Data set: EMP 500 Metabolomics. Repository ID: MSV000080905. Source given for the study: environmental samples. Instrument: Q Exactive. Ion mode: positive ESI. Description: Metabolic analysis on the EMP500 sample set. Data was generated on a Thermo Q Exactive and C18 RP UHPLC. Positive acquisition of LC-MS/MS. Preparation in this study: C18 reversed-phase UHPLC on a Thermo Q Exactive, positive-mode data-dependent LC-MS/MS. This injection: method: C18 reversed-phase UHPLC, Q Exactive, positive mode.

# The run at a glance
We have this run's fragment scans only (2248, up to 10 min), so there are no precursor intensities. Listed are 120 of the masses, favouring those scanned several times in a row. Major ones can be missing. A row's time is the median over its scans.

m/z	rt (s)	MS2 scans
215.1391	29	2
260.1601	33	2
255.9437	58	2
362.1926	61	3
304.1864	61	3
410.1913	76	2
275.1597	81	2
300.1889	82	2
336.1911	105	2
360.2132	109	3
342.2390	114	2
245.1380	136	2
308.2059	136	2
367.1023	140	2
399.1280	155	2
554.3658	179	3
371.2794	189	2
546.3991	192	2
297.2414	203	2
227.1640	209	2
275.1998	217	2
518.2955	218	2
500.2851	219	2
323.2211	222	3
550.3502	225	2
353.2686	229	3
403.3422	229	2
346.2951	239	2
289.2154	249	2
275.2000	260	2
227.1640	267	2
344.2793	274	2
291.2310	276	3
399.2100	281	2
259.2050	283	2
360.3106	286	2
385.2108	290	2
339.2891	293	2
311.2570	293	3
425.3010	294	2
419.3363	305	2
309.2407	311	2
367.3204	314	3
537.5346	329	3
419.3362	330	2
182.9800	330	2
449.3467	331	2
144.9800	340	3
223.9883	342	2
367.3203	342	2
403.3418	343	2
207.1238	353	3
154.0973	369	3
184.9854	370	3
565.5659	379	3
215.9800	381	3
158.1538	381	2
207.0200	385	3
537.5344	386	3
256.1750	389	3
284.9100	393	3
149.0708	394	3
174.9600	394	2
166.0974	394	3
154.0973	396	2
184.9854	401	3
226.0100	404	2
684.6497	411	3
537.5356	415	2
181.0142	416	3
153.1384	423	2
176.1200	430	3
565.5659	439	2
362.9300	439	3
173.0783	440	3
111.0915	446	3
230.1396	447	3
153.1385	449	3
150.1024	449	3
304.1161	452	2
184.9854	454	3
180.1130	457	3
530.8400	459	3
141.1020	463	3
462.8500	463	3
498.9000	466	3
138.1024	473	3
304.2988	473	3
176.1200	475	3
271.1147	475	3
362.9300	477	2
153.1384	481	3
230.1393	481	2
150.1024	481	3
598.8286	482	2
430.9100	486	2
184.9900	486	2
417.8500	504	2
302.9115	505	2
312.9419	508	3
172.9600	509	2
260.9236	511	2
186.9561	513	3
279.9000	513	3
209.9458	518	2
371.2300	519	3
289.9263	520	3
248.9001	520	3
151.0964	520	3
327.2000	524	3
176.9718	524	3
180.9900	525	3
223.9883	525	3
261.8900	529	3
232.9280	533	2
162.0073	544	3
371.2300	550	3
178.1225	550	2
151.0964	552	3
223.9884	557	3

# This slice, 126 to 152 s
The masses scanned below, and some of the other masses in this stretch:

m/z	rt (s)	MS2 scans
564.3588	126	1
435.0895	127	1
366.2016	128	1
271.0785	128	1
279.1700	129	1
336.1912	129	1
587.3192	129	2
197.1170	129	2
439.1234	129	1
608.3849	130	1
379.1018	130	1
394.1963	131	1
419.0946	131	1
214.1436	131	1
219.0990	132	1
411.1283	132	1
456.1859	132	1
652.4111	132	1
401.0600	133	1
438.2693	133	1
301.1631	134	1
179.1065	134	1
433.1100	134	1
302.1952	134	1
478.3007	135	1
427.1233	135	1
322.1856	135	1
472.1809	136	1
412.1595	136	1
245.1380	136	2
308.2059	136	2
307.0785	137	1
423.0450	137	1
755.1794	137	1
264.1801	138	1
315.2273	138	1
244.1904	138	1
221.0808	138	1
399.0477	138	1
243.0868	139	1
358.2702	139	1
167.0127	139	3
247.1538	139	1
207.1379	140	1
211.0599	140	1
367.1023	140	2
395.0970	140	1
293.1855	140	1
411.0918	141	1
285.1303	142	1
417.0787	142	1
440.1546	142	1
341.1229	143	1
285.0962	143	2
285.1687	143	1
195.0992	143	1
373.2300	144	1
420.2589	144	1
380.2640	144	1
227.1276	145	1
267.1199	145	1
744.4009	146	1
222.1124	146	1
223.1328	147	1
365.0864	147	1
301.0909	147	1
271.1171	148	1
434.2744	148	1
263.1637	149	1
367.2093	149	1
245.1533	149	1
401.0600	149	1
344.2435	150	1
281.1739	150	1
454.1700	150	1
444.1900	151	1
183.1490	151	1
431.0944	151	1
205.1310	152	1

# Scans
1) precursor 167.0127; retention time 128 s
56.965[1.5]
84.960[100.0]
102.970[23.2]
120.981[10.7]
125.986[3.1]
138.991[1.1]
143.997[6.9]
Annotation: Reads as inorganic or metal-containing ion.

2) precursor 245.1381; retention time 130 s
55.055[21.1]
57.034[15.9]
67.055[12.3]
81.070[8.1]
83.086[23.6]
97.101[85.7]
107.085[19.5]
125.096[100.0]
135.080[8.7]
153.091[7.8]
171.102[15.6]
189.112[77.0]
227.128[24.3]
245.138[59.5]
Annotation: Fragment formulas: 189.112 C9H17O4+, 125.096 C8H13O+, 107.085 C8H11+, 97.101 C7H13+, 83.086 C6H11+, 55.055 C4H7+. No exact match. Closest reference: Diethyl 2-methyl-3-oxosuccinate, CCOC(=O)C(=O)C(C)C(=O)OCC ([M+H]+ 203.0914), shifted by +42.0470 (+C3H6). (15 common, 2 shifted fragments) That gives C12H20O5 ([M+H]+). Treat the relationship as a lead only.

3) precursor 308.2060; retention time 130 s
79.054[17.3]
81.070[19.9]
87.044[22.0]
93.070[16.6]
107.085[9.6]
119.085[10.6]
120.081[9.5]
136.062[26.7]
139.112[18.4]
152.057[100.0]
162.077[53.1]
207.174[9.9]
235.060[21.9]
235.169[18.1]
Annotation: Ion formula probably C14H30NO6+. Another ion of the same compound would help confirm this.

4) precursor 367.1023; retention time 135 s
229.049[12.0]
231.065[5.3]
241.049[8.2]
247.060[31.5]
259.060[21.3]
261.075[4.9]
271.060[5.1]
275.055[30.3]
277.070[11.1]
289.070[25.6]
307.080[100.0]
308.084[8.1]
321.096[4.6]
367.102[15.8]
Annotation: Fragments: 307.080 C15H15O7+, 275.055 C14H11O6+, 247.060 C13H11O5+. Composition C17H19O9+; not identified further.

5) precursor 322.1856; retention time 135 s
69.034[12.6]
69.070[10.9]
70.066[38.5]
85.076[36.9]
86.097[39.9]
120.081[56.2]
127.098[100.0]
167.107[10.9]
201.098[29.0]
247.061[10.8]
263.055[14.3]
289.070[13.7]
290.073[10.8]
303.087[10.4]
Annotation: Composition C14H28NO7+; not identified further. This scan alone may not settle the call.

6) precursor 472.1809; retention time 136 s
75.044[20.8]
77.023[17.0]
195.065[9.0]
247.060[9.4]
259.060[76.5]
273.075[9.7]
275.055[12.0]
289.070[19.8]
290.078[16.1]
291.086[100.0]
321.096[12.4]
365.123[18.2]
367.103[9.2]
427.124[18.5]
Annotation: Neutral losses: C2H7N to 427.124. Fragments: 427.124 C19H23O11+, 365.123 C18H21O8+, 291.086 C15H15O6+, 259.060 C14H11O5+, 77.023 C2H5O3+, 75.044 C3H7O2+. C21H30NO11+; most likely C21H26O11 as [M+NH4]+. No structure assigned.

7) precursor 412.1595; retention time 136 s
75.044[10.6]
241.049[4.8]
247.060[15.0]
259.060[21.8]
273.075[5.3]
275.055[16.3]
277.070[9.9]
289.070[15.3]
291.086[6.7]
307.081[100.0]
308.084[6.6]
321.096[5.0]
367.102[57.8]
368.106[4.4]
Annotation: Neutral losses: C2H7N to 367.102. Fragment formulas: 367.102 C17H19O9+, 307.081 C15H15O7+, 247.060 C13H11O5+, 75.044 C3H7O2+. C19H26NO9+; most likely C19H22O9 as [M+NH4]+. No structure assigned.

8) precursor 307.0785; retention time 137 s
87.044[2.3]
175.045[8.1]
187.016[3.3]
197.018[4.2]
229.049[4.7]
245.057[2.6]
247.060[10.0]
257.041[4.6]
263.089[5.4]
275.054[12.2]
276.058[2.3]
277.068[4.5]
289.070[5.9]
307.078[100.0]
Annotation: Neutral losses: CH2O to 277.068, CH4O to 275.054, CO2 to 263.089. Low-mass fragments fit 87.044 C4H7O2+.

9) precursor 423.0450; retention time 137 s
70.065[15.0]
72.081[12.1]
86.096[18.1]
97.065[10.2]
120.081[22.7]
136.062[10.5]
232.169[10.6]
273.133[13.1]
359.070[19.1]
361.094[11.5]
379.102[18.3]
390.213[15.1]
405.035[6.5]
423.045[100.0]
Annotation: Neutral losses: H2O to 405.035. Low-mass fragments fit 120.081 C8H10N+, 86.096 C5H12N+, 72.081 C4H10N+, 70.065 C4H8N+. Possible markers: 120.081 (phenylalanine immonium), 86.096 (leucine or isoleucine immonium), 70.065 (proline immonium).

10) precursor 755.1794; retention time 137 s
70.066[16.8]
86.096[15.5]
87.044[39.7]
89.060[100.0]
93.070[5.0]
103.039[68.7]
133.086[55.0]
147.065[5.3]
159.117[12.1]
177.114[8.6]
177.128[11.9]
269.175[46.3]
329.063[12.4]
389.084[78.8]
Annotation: Low-mass fragments fit 103.039 C4H7O3+, 89.060 C4H9O2+, 87.044 C4H7O2+, 86.096 C5H12N+, 70.066 C4H8N+. Possible markers: 89.060 (polyethylene glycol unit), 86.096 (leucine or isoleucine immonium), 70.066 (proline immonium).

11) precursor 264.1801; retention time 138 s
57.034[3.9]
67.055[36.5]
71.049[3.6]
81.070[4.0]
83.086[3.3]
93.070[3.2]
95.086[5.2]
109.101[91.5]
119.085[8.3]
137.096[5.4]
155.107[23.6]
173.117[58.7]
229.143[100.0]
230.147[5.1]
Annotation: Neutral losses: H2O + NH3 to 229.143, C3H9NO2 to 173.117. Fragments: 229.143 C12H21O4+, 173.117 C9H17O3+, 155.107 C9H15O2+, 119.085 C9H11+, 109.101 C8H13+, 67.055 C5H7+. A weak lead: MG 9:1;O, C12H22O5, [M+NH4]+.

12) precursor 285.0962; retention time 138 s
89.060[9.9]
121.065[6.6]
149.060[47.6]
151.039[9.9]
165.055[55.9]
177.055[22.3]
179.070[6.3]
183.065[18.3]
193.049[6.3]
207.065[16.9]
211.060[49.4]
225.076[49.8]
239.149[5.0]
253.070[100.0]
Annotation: Neutral losses: CH4O to 253.070, C2H4O2 to 225.076. Assigned ions: 253.070 C12H13O6+, 225.076 C11H13O5+, 211.060 C10H11O5+, 177.055 C10H9O3+, 165.055 C9H9O3+, 149.060 C9H9O2+. C13H17O7+; most likely C13H16O7 as [M+H]+. No structure assigned.

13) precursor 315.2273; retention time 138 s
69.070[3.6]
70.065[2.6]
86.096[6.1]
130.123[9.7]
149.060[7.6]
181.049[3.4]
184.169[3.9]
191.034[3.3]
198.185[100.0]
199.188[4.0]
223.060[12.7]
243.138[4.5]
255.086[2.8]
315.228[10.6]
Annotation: Assigned product ions: 198.185 C12H24NO+, 149.060 C9H9O2+, 130.123 C7H16NO+, 86.096 C5H12N+. Ion formula probably C16H31N2O4+.

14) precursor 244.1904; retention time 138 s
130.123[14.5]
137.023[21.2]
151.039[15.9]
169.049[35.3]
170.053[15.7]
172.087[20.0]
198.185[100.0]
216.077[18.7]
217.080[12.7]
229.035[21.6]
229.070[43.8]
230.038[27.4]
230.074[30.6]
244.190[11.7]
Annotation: Neutral losses: CH2O2 to 198.185. Assigned product ions: 198.185 C12H24NO+, 130.123 C7H16NO+. Composition C13H26NO3+; not identified further.

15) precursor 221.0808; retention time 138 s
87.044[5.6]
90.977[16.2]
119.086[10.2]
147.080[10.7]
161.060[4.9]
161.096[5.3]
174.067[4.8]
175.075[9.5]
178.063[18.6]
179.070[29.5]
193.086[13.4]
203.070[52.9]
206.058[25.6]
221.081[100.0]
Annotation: Assigned product ions: 203.070 C12H11O3+, 193.086 C11H13O3+, 179.070 C10H11O3+. Composition C12H13O4+; not identified further.

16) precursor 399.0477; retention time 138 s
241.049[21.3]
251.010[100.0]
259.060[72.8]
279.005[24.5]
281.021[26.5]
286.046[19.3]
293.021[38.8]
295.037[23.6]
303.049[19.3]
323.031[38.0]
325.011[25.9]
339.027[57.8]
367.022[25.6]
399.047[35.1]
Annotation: Neutral losses: CH4O to 367.022, C2H4O2 to 339.027. Assigned product ions: 259.060 C14H11O5+, 251.010 C12H8ClO4+. Ion formula probably C17H16ClO9+.

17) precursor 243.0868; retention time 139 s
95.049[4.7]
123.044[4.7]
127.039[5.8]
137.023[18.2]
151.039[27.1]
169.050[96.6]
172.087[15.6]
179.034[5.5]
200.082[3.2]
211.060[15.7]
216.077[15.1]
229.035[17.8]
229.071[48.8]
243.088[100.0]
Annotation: Neutral losses: HCN to 216.077, CH4O to 211.060. Composition C12H11N4O2+; not identified further. This scan alone may not settle the call.

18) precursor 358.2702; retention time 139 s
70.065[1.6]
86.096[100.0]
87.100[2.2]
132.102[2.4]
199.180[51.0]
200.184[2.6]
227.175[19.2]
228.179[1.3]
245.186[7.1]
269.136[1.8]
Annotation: Assigned ions: 245.186 C12H25N2O3+, 227.175 C12H23N2O2+, 199.180 C11H23N2O+, 86.096 C5H12N+. C18H36N3O4+; most likely C18H35N3O4 as [M+H]+. No structure assigned.
Possible structures for C18H35N3O4 [M+H]+ (probability):
- 0.15 Leu-leu-leu, CC(C)CC(N)C(=O)NC(CC(C)C)C(=O)NC(CC(C)C)C(=O)O
- 0.04 Ile-Ile-Ile, CCC(C)C(N)C(=O)NC(C(=O)NC(C(=O)O)C(C)CC)C(C)CC
- 0.81 none of these

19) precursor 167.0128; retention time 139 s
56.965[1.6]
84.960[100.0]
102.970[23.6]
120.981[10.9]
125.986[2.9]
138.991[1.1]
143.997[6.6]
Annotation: Reads as inorganic or metal-containing ion.

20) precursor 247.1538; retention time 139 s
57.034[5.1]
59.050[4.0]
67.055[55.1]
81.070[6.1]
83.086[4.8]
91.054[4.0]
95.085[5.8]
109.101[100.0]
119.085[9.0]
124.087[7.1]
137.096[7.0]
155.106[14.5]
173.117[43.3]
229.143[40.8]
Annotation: Appears at about the same time as scan 11, and together they fit one molecule, C12H22O5, as [M+NH4]+ there and [M+H]+ here. Neutral losses: H2O to 229.143. A weak lead: MG 9:1;O, C12H22O5, [M+H]+.

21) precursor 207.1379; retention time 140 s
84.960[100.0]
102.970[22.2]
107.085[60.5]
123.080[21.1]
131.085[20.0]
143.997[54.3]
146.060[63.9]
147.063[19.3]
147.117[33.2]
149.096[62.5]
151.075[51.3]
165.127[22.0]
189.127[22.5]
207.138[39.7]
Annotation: Neutral losses: H2O to 189.127, C2H2O to 165.127, C4H8 to 151.075, C2H4O2 to 147.117. Assigned ions: 149.096 C10H13O+, 107.085 C8H11+. Composition C13H19O2+; not identified further.

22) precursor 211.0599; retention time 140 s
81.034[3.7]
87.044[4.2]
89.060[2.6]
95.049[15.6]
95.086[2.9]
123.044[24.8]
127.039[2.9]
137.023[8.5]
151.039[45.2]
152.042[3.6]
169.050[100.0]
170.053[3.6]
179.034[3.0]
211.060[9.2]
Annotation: Neutral losses: C2H2O to 169.050, C2H4O2 to 151.039. Fragment formulas: 169.050 C8H9O4+, 151.039 C8H7O3+, 123.044 C7H7O2+, 95.049 C6H7O+. C10H11O5+; most likely C10H10O5 as [M+H]+. No structure assigned.
Possible structures for C10H10O5 [M+H]+ (probability):
- 0.05 COC1=C(C)C(=O)C(OC(C)=O)=CC1=O
- 0.03 (4-methoxy-3,6-dioxocyclohexa-1,4-dien-1-yl)methyl acetate, COC1=CC(=O)C(COC(C)=O)=CC1=O
- 0.03 COC1=C(OC(C)=O)C(=O)C(C)=CC1=O
- 0.89 none of these

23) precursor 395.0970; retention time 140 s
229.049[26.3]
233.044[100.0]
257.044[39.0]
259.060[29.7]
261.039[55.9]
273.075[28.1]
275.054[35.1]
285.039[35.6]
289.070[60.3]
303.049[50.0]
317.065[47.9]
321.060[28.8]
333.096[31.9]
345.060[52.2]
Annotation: Composition C18H19O10+; not identified further.

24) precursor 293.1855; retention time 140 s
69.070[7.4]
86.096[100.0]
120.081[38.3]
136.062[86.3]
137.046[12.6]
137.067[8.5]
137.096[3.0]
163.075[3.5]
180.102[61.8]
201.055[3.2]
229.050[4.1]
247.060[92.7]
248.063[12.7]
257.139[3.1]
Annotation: Peaks explained: 180.102 C10H14NO2+, 120.081 C8H10N+, 86.096 C5H12N+, 69.070 C5H9+. C16H25N2O3+; most likely C16H24N2O3 as [M+H]+. No structure assigned.

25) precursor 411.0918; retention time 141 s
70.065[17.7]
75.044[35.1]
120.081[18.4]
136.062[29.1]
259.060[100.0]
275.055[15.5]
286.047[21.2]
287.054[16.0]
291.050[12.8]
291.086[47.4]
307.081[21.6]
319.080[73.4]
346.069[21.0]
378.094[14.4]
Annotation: Low-mass fragments fit 136.062 C5H6N5+, 120.081 C8H10N+, 75.044 C3H7O2+, 70.065 C4H8N+. Possible markers: 136.062 (protonated adenine), 120.081 (phenylalanine immonium), 70.065 (proline immonium). Candidate ion formulas, none certain: C11H19N6O9S+ 0.19.

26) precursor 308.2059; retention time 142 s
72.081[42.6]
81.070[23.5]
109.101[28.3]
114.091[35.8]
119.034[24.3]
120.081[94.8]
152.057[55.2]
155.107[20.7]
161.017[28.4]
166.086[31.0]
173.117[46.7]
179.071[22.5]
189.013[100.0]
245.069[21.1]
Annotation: Low-mass fragments fit 120.081 C8H10N+, 109.101 C8H13+, 81.070 C6H9+, 72.081 C4H10N+. Possible markers: 120.081 (phenylalanine immonium).

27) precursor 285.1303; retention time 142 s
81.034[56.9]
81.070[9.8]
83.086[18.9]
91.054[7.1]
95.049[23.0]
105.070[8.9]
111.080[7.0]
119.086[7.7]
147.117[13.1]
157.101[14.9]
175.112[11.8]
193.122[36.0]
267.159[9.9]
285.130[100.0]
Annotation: Ion formula probably C12H22NaO6+. Another ion of the same compound would help confirm this.

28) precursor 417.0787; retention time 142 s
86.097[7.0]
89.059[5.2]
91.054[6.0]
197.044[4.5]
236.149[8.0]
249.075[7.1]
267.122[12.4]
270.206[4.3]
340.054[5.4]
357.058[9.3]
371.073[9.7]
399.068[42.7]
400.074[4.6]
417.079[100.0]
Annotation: Neutral losses: H2O to 399.068, CH2O2 to 371.073, C2H4O2 to 357.058. Low-mass fragments fit 91.054 C7H7+, 89.059 C4H9O2+, 86.097 C5H12N+. Possible markers: 86.097 (leucine or isoleucine immonium). Candidate ion formulas, none certain: C16H21N2O7S2+ 0.15.

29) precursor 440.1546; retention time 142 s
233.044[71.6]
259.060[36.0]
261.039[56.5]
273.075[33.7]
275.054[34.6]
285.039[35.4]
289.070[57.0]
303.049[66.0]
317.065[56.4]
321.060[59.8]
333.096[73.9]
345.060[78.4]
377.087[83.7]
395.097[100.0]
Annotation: Neutral losses: C2H7N to 395.097.

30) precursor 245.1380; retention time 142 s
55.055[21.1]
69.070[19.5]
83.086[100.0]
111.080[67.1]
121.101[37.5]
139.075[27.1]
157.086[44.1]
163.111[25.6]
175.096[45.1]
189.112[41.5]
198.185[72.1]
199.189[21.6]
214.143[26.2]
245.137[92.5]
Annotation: Neutral losses: C6H10O5 to 83.086. Low-mass fragments fit 157.086 C8H13O3+, 121.101 C9H13+, 83.086 C6H11+, 69.070 C5H9+, 55.055 C4H7+.

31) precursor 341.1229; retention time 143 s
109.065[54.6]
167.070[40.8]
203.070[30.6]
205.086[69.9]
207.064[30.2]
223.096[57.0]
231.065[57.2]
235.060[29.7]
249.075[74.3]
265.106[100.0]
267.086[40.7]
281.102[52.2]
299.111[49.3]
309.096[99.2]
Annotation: Neutral losses: C2H4O2 to 281.102. Fragment formulas: 309.096 C15H17O7+, 265.106 C14H17O5+, 249.075 C13H13O5+, 231.065 C13H11O4+, 223.096 C12H15O4+, 205.086 C12H13O3+. Ion formula probably C16H21O8+.
Possible structures for C16H20O8 [M+H]+ (probability):
- 0.14 COC(=O)C1C2C=CC(C1C(=O)OC)C(C(=O)OC)C2C(=O)OC
- 0.07 COC(=O)C1C(C(=O)OC)C2C3OC(=O)C(C2C(=O)OC)C1C3C
- 0.05 COC(=O)C1C2C(C(=O)OC)C3C(C(=O)OC)C2C(C(=O)OC)C13
- 0.74 none of these

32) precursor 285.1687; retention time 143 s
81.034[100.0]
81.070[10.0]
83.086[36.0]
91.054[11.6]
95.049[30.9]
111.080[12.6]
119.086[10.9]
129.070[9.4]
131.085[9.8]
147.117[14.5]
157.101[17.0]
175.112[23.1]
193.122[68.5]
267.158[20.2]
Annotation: Assigned ions: 193.122 C12H17O2+, 95.049 C6H7O+, 83.086 C6H11+, 81.034 C5H5O+. Composition C15H25O5+; not identified further.

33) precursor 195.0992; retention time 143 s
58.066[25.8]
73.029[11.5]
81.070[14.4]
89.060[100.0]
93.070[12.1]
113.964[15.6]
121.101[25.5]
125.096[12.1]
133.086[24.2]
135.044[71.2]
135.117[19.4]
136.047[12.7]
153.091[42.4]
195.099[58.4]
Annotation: Ion formula probably C9H16NaO3+. This spectrum alone may not be enough to confirm it.

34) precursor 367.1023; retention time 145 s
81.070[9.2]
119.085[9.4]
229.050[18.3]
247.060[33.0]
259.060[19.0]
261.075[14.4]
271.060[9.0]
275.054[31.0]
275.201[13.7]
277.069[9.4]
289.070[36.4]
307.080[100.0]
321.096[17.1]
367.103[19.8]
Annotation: Fragments: 307.080 C15H15O7+, 289.070 C15H13O6+. C17H19O9+; most likely C17H18O9 as [M+H]+. No structure assigned.

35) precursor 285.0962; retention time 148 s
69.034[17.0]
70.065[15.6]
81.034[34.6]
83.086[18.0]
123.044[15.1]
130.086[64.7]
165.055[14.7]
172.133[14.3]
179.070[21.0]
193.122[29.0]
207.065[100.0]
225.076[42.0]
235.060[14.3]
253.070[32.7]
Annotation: Neutral losses: CH4O to 253.070, C2H4O2 to 225.076, C6H10O5 to 123.044. Low-mass fragments fit 83.086 C6H11+, 81.034 C5H5O+, 70.065 C4H8N+, 69.034 C4H5O+. Possible markers: 70.065 (proline immonium).

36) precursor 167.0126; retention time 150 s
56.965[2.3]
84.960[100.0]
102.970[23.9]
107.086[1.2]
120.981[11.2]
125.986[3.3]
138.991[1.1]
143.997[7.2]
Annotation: Reads as inorganic or metal-containing ion.

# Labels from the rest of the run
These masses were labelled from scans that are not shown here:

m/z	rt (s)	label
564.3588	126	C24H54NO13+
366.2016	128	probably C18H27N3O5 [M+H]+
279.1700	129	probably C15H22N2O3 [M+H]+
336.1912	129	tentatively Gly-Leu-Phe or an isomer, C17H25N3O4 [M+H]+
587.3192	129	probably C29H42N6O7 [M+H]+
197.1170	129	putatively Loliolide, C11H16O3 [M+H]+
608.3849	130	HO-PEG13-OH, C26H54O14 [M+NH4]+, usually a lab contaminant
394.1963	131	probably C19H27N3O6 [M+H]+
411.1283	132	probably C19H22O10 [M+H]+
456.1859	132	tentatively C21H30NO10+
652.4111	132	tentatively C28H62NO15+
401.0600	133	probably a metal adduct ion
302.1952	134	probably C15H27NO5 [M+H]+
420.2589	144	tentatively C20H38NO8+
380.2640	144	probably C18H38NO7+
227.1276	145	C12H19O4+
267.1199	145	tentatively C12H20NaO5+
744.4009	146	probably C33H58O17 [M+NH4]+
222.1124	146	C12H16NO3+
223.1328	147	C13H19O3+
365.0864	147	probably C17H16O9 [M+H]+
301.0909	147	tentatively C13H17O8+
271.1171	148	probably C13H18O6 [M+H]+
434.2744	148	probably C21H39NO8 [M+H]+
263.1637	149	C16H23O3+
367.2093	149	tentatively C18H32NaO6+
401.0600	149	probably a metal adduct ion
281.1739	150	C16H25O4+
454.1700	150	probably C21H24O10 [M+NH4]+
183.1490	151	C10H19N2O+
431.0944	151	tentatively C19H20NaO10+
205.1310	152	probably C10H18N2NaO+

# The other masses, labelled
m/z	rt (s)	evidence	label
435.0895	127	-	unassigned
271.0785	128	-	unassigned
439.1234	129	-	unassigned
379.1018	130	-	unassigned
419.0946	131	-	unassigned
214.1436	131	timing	probably [M+NH4]+ of the molecule that gives 197.1170 (putatively Loliolide)
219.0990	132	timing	probably [M+Na]+ of the molecule that gives 197.1170 (putatively Loliolide)
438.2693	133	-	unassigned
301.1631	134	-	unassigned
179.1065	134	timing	probably [M+H-H2O]+ of the molecule that gives 197.1170 (putatively Loliolide)
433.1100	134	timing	probably [M+Na]+ of the molecule that gives 411.1283 (C19H22O10)
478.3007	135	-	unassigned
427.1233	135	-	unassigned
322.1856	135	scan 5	probably C14H28NO7+
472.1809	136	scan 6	probably C21H26O11 [M+NH4]+
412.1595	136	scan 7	probably C19H22O9 [M+NH4]+
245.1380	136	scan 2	probably C12H20O5 [M+H]+
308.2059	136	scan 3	tentatively C14H30NO6+
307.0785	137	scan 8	unassigned
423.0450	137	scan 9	unassigned
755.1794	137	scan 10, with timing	probably [2M+Na]+ of the molecule that gives 367.1023 (C17H18O9)
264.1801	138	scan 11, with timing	probably [M+NH4]+ of the molecule that gives 247.1538 (tentatively MG 9:1;O)
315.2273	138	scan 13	tentatively C16H31N2O4+
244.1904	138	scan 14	probably C13H26NO3+
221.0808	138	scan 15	C12H13O4+
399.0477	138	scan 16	tentatively C17H16ClO9+
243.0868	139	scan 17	probably C12H11N4O2+
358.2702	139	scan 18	probably C18H35N3O4 [M+H]+
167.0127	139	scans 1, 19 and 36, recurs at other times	probably an inorganic or metal-containing ion (perhaps background, or a peak's tail)
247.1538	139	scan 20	tentatively MG 9:1;O, C12H22O5 [M+H]+
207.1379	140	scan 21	C13H19O2+
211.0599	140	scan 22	probably C10H10O5 [M+H]+
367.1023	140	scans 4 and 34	probably C17H18O9 [M+H]+
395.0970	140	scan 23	C18H19O10+
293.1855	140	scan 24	probably C16H24N2O3 [M+H]+
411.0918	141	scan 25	unassigned
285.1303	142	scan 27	tentatively C12H22NaO6+
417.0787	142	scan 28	unassigned
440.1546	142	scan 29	unassigned
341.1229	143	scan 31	tentatively C16H21O8+
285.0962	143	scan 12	probably C13H16O7 [M+H]+
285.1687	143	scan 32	C15H25O5+
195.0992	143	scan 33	tentatively C9H16NaO3+
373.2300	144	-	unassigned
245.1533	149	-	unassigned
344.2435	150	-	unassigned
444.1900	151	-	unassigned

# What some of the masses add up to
- At 129 s, 4 masses probably come from one molecule, putatively Loliolide (C11H16O3): 197.1170 [M+H]+, 219.0990 [M+Na]+, 214.1436 [M+NH4]+ and 179.1065 [M+H-H2O]+.
- At 132 s, 2 masses probably come from one molecule, C19H22O10: 411.1283 [M+H]+ and 433.1100 [M+Na]+.
- At 139 s, 2 masses probably come from one molecule, tentatively MG 9:1;O (C12H22O5): 247.1538 [M+H]+ and 264.1801 [M+NH4]+.
- At 140 s, 2 masses probably come from one molecule, C17H18O9: 367.1023 [M+H]+ and 755.1794 [2M+Na]+.